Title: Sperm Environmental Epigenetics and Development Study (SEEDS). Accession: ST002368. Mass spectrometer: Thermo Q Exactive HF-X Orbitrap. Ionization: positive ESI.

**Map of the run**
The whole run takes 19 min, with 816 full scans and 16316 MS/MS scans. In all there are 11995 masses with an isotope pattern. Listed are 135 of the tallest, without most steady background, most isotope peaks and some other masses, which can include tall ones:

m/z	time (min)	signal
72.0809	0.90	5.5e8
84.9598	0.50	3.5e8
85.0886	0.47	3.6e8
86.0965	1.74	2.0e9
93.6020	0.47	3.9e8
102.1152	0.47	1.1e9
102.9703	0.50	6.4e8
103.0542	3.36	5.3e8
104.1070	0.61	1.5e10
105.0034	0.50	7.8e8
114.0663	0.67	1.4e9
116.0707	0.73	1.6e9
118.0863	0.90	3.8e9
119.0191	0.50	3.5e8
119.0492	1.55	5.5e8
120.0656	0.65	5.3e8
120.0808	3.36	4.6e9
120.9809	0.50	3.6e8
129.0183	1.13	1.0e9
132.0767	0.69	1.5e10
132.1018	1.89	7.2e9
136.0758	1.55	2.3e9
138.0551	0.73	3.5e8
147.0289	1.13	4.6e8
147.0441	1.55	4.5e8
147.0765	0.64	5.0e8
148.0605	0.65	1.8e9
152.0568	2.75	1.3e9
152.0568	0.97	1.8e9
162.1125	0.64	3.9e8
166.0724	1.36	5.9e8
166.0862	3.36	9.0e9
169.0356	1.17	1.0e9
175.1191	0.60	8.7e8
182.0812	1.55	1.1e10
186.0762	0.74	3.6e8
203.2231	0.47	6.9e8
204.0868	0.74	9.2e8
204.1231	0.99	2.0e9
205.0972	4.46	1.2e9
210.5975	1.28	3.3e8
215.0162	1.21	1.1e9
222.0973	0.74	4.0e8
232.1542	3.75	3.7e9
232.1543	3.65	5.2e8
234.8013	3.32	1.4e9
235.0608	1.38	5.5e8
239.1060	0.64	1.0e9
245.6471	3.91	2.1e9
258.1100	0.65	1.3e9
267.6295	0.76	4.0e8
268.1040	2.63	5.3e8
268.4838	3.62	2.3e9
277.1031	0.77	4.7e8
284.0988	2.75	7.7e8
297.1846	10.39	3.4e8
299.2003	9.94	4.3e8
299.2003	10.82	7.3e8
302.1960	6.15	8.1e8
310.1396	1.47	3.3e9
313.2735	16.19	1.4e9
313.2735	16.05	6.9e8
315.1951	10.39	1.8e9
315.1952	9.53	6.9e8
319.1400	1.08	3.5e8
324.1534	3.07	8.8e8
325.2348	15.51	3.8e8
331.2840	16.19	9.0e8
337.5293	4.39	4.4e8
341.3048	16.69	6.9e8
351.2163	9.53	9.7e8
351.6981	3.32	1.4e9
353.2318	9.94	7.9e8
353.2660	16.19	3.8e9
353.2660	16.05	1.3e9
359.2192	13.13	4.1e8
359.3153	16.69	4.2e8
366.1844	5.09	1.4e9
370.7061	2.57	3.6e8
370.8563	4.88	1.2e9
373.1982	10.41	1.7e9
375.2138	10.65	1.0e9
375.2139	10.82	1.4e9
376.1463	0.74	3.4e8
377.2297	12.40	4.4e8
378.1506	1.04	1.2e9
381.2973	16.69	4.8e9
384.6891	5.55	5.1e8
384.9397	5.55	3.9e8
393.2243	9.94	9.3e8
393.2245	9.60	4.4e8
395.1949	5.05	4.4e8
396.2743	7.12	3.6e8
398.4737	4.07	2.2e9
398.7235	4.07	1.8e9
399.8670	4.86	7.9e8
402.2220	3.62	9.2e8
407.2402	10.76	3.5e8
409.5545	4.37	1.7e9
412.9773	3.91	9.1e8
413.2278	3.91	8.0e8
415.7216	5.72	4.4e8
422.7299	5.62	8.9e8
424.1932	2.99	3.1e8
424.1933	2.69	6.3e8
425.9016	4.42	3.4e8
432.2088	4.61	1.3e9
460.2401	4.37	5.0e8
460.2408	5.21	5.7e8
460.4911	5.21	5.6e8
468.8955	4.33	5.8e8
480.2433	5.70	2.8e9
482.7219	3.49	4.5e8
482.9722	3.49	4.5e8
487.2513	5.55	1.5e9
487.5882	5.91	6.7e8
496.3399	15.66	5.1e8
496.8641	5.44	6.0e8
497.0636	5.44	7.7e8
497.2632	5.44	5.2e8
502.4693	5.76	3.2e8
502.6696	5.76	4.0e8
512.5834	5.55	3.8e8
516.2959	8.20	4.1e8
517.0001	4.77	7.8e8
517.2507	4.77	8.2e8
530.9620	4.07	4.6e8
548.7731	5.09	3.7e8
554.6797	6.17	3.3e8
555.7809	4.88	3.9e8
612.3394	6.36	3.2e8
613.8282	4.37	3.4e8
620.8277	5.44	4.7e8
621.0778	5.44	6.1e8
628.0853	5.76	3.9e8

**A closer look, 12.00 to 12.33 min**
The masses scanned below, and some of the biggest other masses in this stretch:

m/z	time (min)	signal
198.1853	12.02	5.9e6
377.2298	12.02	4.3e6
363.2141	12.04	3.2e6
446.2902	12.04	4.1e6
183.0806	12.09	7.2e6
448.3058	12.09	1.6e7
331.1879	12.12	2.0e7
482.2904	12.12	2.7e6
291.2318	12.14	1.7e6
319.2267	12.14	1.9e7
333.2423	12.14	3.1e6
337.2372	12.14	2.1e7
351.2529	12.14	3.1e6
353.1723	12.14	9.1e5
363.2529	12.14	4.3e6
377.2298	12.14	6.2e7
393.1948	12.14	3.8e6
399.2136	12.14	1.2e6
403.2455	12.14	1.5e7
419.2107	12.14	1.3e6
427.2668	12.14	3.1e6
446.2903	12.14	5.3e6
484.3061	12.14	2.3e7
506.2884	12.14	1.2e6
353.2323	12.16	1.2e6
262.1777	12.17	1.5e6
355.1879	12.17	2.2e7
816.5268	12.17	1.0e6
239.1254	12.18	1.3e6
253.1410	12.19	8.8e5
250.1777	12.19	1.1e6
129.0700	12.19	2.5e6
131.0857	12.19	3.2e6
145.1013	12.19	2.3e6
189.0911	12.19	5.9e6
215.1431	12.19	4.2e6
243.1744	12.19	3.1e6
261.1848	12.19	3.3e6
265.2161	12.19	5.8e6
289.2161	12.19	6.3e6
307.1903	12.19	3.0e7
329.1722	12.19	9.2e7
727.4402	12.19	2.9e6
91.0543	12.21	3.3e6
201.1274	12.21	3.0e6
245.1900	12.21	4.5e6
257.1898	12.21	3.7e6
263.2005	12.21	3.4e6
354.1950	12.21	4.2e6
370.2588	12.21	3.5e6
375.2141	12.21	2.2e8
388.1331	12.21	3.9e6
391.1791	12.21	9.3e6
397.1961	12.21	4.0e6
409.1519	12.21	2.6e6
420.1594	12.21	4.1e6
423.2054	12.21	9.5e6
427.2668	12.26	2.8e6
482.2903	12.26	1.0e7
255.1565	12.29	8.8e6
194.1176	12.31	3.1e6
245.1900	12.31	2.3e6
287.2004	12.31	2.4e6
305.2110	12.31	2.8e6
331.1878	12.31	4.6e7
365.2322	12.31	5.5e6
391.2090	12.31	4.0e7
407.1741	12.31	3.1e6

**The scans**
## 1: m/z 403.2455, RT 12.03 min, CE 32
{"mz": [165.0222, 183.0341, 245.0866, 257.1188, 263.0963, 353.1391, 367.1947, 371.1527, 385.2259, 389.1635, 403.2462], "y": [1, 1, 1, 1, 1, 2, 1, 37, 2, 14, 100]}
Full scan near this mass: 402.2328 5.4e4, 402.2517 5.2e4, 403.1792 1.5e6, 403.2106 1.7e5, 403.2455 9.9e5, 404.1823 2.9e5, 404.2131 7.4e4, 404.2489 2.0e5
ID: Best ion formula, uncertain: C22H36NaO5+. The spectrum may be mixed.

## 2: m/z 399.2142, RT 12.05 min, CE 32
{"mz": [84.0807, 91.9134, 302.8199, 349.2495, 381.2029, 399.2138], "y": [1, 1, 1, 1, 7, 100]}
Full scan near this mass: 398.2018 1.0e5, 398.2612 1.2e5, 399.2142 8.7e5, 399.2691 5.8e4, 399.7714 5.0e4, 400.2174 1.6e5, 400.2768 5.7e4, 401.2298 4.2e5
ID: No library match. Formula: undetermined. Precursor loses H2O to 381.2029. By mass alone: 84.0807 C5H10N+.

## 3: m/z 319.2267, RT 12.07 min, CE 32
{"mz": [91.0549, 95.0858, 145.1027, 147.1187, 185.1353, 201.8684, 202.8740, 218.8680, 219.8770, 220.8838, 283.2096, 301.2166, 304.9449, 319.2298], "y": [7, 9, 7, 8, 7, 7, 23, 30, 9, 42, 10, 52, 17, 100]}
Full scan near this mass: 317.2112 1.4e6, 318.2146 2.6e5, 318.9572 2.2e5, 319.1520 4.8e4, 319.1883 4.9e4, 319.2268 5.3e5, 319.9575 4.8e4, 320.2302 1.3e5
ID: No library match. Formula: undetermined. Precursor loses H2O to 301.2166. By mass alone: 95.0858 C7H11+, 91.0549 C7H7+.

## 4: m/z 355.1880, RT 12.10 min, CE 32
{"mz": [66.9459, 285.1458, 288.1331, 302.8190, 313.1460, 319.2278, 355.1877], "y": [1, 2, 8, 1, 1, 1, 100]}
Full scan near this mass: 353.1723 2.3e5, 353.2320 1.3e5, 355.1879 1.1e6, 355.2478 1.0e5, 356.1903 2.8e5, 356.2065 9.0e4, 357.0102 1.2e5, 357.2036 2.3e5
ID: Best ion formula, uncertain: C20H28NaO4+.
Candidates for C20H28O4 [M+Na]+, with the chance of each:
- CC(=CC1CC(C)=CC(=O)O1)CCCC(C)C1=CC(=O)C(C)(C)O1: 0.22
- not listed: 0.78

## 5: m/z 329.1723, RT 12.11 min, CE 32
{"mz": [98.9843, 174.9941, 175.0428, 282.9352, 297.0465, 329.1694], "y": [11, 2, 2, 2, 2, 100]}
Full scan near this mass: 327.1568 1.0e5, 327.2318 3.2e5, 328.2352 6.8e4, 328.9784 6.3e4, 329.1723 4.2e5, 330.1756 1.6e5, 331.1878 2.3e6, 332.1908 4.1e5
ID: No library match. Formula: undetermined.

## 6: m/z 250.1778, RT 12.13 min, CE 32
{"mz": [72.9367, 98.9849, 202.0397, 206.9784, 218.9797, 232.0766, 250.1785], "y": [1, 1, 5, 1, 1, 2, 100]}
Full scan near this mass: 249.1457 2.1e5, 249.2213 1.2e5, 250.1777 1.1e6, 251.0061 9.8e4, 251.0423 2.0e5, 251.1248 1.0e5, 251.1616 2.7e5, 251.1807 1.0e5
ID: Ion formula C13H25NNaO2+; adduct and structure open. Another ion of the same compound would help confirm this.

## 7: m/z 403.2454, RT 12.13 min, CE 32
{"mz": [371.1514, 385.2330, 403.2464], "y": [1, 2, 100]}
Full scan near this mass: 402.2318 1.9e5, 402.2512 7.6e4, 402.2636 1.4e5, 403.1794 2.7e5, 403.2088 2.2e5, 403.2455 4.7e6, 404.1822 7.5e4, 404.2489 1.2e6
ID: Best ion formula, uncertain: C22H36NaO5+. This scan alone may not settle the call.

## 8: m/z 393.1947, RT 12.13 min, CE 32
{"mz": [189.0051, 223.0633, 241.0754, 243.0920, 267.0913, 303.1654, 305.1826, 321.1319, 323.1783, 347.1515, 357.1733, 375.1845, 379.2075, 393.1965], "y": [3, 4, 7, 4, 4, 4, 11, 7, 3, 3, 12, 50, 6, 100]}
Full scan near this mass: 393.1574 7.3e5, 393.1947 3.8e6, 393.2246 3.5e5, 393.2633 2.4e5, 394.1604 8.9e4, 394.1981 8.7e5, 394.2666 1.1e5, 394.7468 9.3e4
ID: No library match. Formula: undetermined. Precursor loses H2O to 375.1845, 2 H2O to 357.1733.

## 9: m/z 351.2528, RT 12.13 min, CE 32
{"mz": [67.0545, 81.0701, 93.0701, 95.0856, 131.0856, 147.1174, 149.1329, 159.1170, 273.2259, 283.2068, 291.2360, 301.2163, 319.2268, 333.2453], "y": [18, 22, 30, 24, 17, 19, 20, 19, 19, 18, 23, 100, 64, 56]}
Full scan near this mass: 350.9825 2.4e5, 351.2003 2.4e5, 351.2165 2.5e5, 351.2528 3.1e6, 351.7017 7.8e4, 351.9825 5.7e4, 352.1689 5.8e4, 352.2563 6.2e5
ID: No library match. Formula: undetermined. Precursor loses CH4O to 319.2268. By mass alone: 159.1170 C12H15+, 149.1329 C11H17+, 95.0856 C7H11+, 93.0701 C7H9+, 81.0701 C6H9+.

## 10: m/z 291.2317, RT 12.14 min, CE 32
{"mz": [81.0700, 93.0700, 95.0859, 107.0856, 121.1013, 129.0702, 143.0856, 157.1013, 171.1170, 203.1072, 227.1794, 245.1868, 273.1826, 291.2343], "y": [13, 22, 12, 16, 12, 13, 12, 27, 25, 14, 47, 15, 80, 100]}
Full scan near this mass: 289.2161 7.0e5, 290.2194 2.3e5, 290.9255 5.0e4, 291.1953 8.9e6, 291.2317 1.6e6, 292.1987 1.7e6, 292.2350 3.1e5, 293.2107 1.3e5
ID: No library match. Formula: undetermined. By mass alone: 121.1013 C9H13+, 107.0856 C8H11+, 95.0859 C7H11+, 93.0700 C7H9+, 81.0700 C6H9+. The spectrum may be mixed.

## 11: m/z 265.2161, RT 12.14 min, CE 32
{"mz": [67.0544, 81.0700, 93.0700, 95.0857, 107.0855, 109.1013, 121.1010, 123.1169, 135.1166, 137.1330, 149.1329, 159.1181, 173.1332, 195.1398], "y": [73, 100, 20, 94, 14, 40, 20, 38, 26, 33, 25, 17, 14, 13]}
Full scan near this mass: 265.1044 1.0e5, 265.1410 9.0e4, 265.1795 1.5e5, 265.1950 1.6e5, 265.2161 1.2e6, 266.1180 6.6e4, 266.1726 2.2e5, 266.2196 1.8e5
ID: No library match. Tentative formulas, best first: C17H29O2+, score 0.87. By mass alone: 123.1169 C9H15+, 109.1013 C8H13+, 95.0857 C7H11+, 81.0700 C6H9+, 67.0544 C5H7+.

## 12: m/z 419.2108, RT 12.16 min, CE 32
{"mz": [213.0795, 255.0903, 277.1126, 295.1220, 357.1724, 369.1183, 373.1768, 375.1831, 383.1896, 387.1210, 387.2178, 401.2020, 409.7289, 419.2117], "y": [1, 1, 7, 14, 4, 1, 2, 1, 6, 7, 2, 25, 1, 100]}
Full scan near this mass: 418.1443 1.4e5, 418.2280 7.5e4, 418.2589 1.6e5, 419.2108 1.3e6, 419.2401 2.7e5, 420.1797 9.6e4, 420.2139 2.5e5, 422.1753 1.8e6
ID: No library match. Tentative formulas, best first: C20H37O5P2+, score 0.30; C21H31N4O3S+, score 0.12. Precursor loses 2 H2O to 383.1896.

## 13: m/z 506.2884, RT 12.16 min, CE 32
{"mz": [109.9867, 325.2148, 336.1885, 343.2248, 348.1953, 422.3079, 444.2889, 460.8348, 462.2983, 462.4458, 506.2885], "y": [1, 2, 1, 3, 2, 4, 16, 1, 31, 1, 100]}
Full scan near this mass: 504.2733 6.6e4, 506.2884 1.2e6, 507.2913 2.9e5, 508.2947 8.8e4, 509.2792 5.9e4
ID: Likely formula C29H41NO5 ([M+Na]+, ion C29H41NNaO5+). Another ion of the same compound would help confirm this.

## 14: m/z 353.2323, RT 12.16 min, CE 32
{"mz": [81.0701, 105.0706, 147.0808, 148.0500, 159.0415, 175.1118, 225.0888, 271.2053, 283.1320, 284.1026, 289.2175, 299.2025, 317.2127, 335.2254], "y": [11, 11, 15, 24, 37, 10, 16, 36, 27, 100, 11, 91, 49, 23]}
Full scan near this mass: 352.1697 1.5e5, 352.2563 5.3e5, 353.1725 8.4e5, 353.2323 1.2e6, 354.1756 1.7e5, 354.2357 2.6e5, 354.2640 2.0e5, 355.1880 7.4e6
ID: Likely formula C20H32O5 ([M+H]+, ion C20H33O5+).

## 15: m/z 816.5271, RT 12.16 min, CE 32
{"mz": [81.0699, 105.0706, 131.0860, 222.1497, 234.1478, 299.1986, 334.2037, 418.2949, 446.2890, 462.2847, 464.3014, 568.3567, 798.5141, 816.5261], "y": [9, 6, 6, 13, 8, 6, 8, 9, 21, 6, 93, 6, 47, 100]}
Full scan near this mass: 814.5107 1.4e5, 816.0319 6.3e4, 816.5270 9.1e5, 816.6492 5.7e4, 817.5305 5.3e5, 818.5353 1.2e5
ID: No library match. Formula: undetermined. By mass alone: 131.0860 C10H11+, 81.0699 C6H9+.

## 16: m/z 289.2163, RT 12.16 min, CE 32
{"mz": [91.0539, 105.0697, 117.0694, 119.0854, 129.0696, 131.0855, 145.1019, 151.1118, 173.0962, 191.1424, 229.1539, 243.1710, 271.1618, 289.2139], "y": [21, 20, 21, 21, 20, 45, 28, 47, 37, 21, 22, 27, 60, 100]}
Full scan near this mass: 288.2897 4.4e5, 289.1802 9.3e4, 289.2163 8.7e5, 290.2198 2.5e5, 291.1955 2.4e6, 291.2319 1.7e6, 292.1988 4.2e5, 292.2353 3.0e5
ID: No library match. Formula: undetermined. By mass alone: 151.1118 C10H15O+, 145.1019 C11H13+, 131.0855 C10H11+, 119.0854 C9H11+, 117.0694 C9H9+.

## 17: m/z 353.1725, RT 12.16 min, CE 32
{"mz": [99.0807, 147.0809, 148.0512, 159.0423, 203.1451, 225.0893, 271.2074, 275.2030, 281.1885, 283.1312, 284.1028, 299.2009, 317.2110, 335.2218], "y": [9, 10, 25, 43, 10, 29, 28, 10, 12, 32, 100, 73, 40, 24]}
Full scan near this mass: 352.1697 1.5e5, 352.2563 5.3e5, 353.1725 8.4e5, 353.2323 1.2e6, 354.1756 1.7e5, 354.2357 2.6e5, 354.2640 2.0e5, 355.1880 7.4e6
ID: Best ion formula, uncertain: C20H26NaO4+. The spectrum may be mixed.

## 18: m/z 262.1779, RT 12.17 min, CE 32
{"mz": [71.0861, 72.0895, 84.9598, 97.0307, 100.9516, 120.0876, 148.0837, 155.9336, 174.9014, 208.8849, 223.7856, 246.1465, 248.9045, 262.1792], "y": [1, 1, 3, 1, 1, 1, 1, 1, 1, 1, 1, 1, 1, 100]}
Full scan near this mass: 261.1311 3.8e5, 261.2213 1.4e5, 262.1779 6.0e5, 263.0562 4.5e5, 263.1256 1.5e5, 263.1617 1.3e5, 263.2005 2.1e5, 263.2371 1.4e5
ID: Reads as inorganic or metal-containing ion. This scan alone may not settle the call.

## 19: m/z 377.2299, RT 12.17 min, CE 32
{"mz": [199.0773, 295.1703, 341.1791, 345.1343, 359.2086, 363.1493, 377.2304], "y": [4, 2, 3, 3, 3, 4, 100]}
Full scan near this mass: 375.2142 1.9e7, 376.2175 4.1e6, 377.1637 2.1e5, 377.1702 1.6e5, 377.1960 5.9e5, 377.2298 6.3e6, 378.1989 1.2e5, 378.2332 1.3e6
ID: Ion formula C20H34NaO5+; adduct and structure open. This scan alone may not settle the call.

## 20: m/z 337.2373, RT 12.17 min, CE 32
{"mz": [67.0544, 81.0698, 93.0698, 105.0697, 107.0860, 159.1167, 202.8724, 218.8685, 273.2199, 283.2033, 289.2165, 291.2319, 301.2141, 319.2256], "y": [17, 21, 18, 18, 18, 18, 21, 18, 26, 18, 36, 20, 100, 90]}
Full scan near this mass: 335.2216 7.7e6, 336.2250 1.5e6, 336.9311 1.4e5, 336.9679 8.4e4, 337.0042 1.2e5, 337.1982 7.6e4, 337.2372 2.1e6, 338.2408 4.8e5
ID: Ion formula C20H33O4+; adduct and structure open.

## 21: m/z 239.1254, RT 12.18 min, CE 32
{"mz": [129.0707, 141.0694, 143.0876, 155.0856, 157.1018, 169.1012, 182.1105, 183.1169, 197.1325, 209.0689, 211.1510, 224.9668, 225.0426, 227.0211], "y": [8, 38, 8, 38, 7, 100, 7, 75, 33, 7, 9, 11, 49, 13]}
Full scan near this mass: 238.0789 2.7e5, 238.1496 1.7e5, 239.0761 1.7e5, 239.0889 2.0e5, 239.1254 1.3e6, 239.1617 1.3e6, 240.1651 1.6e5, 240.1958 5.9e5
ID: Reads as siloxane background ion. This scan alone may not settle the call. The spectrum may be mixed.

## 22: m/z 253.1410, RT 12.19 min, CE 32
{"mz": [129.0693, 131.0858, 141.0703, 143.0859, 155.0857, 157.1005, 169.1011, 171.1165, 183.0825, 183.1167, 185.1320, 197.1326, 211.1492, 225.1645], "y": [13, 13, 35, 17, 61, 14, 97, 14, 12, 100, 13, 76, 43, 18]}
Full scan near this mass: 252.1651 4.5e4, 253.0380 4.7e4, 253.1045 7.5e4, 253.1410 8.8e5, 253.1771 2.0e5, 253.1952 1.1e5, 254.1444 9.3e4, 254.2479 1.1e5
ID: Best ion formula, uncertain: C12H22NaO4+. This spectrum alone may not be enough to confirm it.

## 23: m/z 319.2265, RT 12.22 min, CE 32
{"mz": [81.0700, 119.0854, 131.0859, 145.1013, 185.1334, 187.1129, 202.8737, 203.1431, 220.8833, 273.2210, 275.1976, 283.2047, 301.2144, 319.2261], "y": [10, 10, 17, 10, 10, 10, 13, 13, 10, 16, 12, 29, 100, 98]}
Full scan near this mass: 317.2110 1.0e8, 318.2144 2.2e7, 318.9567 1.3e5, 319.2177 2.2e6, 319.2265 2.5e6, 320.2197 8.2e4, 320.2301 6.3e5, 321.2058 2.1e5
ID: Ion formula C20H31O3+; adduct and structure open.

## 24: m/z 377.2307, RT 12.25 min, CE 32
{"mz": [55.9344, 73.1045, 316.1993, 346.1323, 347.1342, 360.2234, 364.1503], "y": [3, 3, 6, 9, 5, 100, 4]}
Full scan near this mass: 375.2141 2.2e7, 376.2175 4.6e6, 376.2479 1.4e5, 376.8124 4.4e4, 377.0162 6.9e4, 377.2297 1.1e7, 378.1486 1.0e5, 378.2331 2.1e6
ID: Ion formula C20H34NaO5+; adduct and structure open. This scan alone may not settle the call. Some main peaks are unassigned, so the spectrum may be mixed.

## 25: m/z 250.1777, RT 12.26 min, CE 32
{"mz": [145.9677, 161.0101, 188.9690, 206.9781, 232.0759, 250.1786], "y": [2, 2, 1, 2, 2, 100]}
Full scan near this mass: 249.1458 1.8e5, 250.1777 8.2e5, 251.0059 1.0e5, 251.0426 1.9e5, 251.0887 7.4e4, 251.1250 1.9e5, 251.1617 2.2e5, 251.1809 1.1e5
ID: Ion formula C13H25NNaO2+; adduct and structure open. Another ion of the same compound would help confirm this.

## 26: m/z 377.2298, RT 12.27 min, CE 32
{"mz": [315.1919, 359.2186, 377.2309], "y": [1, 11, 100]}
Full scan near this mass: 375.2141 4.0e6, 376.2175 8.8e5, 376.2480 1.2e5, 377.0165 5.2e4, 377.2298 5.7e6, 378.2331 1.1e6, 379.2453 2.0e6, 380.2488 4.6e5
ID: Tentatively dinoprost, CCCCCC(O)C=CC1C(O)CC(O)C1CC=CCCCC(=O)O (C20H34O5, [M+Na]+). Class: Fatty Acyls.
Candidates for C20H34O5 [M+Na]+, with the chance of each:
- dinoprost, CCCCCC(O)C=CC1C(O)CC(O)C1CC=CCCCC(=O)O: 0.65
- 5-F2c-IsoP, CCCCCC=CCC1C(O)CC(O)C1C=CC(O)CCCC(=O)O: 0.08
- CCC(O)C=CC1C(O)CC(O)C1CC=CCCCCCCC(=O)O: 0.05
- 11-epi-8-F2t-IsoP, CCCCCC1C(O)CC(O)C1C=CC(O)CC=CCCCC(=O)O: 0.05
- CCCCCC=CCC(O)C=CC1C(O)CC(O)C1CCCC(=O)O: 0.04
- not listed: 0.13

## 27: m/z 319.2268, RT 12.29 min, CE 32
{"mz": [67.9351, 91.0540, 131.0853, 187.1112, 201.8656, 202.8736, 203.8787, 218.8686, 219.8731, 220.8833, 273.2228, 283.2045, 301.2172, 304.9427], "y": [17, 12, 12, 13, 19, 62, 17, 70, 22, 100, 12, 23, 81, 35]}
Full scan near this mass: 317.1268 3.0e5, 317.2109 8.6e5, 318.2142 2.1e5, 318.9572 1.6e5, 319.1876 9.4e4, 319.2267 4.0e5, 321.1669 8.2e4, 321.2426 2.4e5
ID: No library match. Formula: undetermined. Precursor loses H2O to 301.2172. By mass alone: 131.0853 C10H11+, 91.0540 C7H7+.

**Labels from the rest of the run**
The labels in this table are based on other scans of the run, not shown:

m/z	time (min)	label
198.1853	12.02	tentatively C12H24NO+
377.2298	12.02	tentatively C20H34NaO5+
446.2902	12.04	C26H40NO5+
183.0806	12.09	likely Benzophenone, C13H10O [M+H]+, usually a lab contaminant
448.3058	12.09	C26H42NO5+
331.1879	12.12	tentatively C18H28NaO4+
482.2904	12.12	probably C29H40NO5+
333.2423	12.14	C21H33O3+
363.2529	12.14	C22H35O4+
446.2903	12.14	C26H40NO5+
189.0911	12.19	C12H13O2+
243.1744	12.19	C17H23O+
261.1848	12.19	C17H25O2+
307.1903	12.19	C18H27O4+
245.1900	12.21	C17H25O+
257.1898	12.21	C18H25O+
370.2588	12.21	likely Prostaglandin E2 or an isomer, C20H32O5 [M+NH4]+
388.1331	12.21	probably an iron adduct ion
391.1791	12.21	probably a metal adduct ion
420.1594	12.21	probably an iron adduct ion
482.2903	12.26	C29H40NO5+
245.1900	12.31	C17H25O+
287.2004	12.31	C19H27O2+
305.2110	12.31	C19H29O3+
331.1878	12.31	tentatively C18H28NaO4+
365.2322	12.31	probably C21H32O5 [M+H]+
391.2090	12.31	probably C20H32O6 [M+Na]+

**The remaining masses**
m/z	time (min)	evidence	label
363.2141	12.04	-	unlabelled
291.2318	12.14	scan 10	unlabelled
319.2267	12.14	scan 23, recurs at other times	probably C20H31O3+ (perhaps background, or a peak's tail)
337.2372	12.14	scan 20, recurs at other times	probably C20H33O4+ (perhaps background, or a peak's tail)
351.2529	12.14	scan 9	unlabelled
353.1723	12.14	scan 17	tentatively C20H26NaO4+ (the spectrum may be mixed)
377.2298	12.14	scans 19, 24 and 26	tentatively dinoprost, C20H34O5 [M+Na]+
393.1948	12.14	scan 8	unlabelled
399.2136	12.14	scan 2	unlabelled
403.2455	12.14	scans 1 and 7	tentatively C22H36NaO5+ (the spectrum may be mixed)
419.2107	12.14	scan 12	unlabelled
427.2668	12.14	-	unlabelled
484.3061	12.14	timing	probably [M+H]+ of the molecule that gives 506.2884 (C29H41NO5)
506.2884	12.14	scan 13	probably C29H41NO5 [M+Na]+
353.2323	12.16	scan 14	probably C20H32O5 [M+H]+
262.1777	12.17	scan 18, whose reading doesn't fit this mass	unlabelled
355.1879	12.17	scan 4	tentatively C20H28NaO4+
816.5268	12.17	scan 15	unlabelled
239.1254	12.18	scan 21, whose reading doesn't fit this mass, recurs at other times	unlabelled (perhaps background, or a peak's tail)
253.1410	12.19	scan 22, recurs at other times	tentatively C12H22NaO4+ (perhaps background, or a peak's tail)
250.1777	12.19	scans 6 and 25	probably C13H25NNaO2+
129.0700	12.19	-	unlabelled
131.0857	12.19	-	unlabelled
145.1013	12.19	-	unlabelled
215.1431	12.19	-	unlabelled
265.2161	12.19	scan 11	unlabelled
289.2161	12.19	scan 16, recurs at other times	unlabelled (perhaps background, or a peak's tail)
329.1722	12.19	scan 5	unlabelled
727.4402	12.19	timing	probably [2M+Na]+ of the molecule that gives 370.2588 (likely Prostaglandin E2 or an isomer)
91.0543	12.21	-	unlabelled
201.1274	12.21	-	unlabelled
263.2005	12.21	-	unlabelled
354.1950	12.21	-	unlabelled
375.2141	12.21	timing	probably [M+Na]+ of the molecule that gives 370.2588 (likely Prostaglandin E2 or an isomer)
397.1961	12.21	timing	probably [M+2Na-H]+ of the molecule that gives 370.2588 (likely Prostaglandin E2 or an isomer)
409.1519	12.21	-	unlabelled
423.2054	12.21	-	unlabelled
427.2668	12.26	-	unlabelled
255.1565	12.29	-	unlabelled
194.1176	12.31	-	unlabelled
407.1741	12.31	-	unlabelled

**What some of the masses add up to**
- At 12.14 min, 2 masses probably come from one molecule, C29H41NO5: 506.2884 [M+Na]+ and 484.3061 [M+H]+.
- At 12.21 min, 4 masses probably come from one molecule, likely Prostaglandin E2 or an isomer (C20H32O5): 370.2588 [M+NH4]+, 375.2141 [M+Na]+, 397.1961 [M+2Na-H]+ and 727.4402 [2M+Na]+.